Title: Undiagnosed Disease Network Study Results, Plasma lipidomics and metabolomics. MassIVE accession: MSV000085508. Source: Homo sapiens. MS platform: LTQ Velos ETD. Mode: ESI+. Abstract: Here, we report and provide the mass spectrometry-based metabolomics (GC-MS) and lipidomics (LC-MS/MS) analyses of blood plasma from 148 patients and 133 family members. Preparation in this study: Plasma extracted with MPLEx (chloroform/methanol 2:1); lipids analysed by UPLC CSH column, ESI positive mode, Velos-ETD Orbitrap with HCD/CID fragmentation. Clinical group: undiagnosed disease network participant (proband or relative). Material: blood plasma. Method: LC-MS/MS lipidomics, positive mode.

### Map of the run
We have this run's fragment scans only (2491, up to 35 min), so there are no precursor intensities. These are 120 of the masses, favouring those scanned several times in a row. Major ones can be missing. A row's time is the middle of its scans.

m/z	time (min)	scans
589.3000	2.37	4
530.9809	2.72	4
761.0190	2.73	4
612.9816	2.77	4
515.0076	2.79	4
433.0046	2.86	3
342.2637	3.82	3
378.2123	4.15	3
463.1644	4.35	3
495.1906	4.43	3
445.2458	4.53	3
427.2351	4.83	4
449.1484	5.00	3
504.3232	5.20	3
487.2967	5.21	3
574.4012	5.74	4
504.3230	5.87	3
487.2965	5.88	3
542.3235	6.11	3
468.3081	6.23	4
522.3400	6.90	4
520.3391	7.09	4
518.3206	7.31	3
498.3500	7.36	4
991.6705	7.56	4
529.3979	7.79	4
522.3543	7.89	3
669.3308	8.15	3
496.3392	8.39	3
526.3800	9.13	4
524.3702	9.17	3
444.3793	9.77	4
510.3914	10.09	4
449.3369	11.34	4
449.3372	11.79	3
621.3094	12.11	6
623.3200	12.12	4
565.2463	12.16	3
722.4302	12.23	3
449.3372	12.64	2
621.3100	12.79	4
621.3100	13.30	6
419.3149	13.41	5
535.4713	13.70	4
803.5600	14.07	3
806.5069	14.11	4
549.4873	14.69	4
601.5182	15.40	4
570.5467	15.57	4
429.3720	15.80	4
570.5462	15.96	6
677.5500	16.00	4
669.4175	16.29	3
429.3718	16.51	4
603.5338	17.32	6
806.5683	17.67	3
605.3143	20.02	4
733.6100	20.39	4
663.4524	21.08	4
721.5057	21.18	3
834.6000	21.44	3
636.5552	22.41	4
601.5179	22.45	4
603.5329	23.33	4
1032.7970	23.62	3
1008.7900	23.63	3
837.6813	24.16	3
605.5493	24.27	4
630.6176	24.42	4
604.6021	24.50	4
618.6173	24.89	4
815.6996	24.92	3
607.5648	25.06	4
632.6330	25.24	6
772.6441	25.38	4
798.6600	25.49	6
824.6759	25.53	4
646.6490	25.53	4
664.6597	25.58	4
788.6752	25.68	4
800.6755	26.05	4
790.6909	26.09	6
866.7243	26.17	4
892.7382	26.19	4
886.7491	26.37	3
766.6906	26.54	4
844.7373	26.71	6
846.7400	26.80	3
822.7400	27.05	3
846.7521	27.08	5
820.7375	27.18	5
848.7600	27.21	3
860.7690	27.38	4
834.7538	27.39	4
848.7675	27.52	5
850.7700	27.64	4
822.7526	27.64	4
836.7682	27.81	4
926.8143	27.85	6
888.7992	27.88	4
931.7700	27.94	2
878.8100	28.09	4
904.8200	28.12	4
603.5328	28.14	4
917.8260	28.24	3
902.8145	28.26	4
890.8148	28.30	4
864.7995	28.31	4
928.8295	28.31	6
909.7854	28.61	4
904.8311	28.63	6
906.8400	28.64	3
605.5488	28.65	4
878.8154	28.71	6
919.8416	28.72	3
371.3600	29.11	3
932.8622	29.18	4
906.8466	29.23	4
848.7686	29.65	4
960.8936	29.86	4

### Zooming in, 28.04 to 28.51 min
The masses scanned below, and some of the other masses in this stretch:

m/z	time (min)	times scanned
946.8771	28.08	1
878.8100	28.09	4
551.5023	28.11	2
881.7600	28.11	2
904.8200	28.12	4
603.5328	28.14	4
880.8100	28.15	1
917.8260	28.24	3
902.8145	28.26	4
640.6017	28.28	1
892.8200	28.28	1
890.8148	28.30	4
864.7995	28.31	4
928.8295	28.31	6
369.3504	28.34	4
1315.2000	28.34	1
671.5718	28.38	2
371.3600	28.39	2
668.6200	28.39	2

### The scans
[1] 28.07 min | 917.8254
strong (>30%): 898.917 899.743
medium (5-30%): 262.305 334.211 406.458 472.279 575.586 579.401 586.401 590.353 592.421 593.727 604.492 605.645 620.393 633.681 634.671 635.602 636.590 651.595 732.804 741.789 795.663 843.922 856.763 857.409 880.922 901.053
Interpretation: Tentative composition C57H109N2O6+. A better scan would help confirm this. Much of the strong signal is not assigned to this ion.

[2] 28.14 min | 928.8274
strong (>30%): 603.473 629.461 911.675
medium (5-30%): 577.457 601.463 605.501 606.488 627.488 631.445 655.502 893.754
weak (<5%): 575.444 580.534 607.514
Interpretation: Ion formula C59H110NO6+; adduct and structure open. A better scan would help confirm this. Much of the strong signal is not assigned to this ion.

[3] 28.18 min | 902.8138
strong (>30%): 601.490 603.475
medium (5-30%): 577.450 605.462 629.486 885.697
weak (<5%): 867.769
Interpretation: Tentative composition C57H108NO6+. Much of the strong signal is not assigned to this ion.

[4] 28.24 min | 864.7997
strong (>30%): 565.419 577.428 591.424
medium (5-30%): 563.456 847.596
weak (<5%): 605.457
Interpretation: Tentative composition C54H106NO6+. A better scan would help confirm this. Much of the strong signal is not assigned to this ion.

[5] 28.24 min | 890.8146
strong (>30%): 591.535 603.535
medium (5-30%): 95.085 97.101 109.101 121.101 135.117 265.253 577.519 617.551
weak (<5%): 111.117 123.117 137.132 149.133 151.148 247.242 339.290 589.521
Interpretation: Level 3: TG 53:2 | C56H104O6 | [M+NH4]+.
Assigned peaks:
95.085 = C7H11+
97.101 = C7H13+
109.101 = C8H13+
111.117 = C8H15+
121.101 = C9H13+
123.117 = C9H15+
135.117 = C10H15+
247.242 = C18H31+
265.253 = C18H33O+
577.519 = C37H69O4+
591.535 = C38H71O4+
603.535 = C39H71O4+
617.551 = C40H73O4+

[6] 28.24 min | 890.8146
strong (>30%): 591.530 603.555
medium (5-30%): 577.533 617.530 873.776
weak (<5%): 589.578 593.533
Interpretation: Ion formula C56H108NO6+; adduct and structure open.

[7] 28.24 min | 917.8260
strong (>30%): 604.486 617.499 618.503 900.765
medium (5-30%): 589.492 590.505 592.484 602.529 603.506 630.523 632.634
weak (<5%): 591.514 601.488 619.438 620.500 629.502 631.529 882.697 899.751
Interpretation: Tentative composition C57H109N2O6+. Another ion of the same compound would help confirm this. Much of the strong signal is not assigned to this ion.

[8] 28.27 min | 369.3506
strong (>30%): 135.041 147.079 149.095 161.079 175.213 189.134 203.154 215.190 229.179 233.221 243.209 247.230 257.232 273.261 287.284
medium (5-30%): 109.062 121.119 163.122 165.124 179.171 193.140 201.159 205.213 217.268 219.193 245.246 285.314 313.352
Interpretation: Tentative composition C27H45+. A better scan would help confirm this. Much of the strong signal is not assigned to this ion.

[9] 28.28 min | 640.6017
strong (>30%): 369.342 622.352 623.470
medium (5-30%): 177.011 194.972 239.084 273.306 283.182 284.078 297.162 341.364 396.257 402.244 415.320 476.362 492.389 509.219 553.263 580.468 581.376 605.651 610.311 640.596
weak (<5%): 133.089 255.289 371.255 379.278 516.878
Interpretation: Tentative composition C43H78NO2+. A better scan would help confirm this. Much of the strong signal is not assigned to this ion.

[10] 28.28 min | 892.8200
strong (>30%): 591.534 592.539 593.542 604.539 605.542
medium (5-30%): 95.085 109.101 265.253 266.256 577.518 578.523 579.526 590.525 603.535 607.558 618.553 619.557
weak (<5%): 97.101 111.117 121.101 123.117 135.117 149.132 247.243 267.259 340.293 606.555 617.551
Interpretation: Ion formula C56H108NO6+; adduct and structure open. The selected precursor is its M+2 isotope peak.

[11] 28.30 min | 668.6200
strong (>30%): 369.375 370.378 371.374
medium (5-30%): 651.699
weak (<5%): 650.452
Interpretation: Tentative composition C41H82NO5+. A better scan would help confirm this.

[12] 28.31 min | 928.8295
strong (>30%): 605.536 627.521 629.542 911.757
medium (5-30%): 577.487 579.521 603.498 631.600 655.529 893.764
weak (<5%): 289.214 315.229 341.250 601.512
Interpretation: Tentative composition C59H110NO6+.

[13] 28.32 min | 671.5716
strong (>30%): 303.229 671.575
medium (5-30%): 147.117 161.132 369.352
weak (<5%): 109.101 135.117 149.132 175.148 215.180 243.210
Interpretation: Tentatively the lipid CE 18:2 (C45H76O2, [M+Na]+). Estimated probability 0.58.
Assigned peaks:
147.117 = C11H15+
161.132 = C12H17+
175.148 = C13H19+
303.229 = C18H32NaO2+
369.352 = C27H45+
671.575 = precursor

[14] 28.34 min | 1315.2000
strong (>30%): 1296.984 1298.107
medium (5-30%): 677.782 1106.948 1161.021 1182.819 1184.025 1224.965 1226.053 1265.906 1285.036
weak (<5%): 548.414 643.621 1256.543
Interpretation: Ion formula C90H156NO4+; adduct and structure open. Another ion of the same compound would help confirm this. Much of the strong signal is not assigned to this ion.

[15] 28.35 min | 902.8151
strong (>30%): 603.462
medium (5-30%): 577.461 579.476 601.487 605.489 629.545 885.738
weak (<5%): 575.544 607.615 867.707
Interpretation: Tentative composition C57H108NO6+. A better scan would help confirm this. Much of the strong signal is not assigned to this ion.

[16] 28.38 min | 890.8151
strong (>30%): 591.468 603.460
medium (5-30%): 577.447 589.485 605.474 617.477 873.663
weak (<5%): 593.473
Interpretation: Ion formula C56H108NO6+; adduct and structure open. A better scan would help confirm this. Much of the strong signal is not assigned to this ion.

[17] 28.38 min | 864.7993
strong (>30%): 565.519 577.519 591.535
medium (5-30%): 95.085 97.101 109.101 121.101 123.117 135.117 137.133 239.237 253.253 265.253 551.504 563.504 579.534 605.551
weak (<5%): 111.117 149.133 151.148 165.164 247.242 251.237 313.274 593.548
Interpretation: Level 3: TG 51:1 | C54H102O6 | [M+NH4]+.
Assigned peaks:
95.085 = C7H11+
97.101 = C7H13+
109.101 = C8H13+
111.117 = C8H15+
121.101 = C9H13+
123.117 = C9H15+
135.117 = C10H15+
137.133 = C10H17+
239.237 = C16H31O+
247.242 = C18H31+
253.253 = C17H33O+
265.253 = C18H33O+
551.504 = C35H67O4+
563.504 = C36H67O4+
565.519 = C36H69O4+
577.519 = C37H69O4+
579.534 = C37H71O4+
591.535 = C38H71O4+
605.551 = C39H73O4+

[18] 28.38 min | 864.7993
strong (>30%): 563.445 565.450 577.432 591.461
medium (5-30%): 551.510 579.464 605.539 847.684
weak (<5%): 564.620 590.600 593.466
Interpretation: Tentative composition C54H106NO6+. Much of the strong signal is not assigned to this ion.

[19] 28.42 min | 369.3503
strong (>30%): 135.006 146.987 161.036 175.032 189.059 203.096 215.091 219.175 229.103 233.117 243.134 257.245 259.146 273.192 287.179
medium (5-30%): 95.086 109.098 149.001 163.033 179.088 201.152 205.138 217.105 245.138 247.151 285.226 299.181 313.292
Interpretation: Ion formula C27H45+; adduct and structure open. A better scan would help confirm this. Much of the strong signal is not assigned to this ion.

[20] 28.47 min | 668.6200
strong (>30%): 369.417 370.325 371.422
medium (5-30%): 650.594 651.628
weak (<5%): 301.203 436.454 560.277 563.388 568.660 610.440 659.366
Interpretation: Tentative composition C41H82NO5+. A better scan would help confirm this.

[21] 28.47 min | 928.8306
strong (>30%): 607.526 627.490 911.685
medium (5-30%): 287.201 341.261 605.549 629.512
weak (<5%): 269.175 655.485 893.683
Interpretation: Tentative composition C59H110NO6+. A better scan would help confirm this.

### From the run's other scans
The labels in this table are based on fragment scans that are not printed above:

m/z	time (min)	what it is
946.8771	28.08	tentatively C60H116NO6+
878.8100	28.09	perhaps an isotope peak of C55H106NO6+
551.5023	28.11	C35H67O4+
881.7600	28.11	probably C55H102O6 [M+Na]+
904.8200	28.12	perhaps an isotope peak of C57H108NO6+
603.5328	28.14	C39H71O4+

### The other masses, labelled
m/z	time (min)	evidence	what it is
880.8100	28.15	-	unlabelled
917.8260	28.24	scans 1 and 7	tentatively C57H109N2O6+ (the spectrum may be mixed)
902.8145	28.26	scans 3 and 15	tentatively C57H108NO6+ (the spectrum may be mixed)
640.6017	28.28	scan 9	tentatively C43H78NO2+ (the spectrum may be mixed)
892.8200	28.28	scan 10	perhaps an isotope peak of C56H108NO6+
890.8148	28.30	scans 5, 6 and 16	TG 53:2, C56H104O6 [M+NH4]+
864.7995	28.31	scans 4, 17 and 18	TG 51:1, C54H102O6 [M+NH4]+
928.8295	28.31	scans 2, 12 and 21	probably C59H110NO6+ (the spectrum may be mixed)
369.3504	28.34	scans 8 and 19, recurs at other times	tentatively C27H45+ (the spectrum may be mixed) (perhaps background, or a peak's tail)
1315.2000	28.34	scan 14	probably C90H156NO4+ (the spectrum may be mixed)
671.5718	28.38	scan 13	tentatively CE 18:2, C45H76O2 [M+Na]+
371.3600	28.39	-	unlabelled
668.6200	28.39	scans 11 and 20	tentatively C41H82NO5+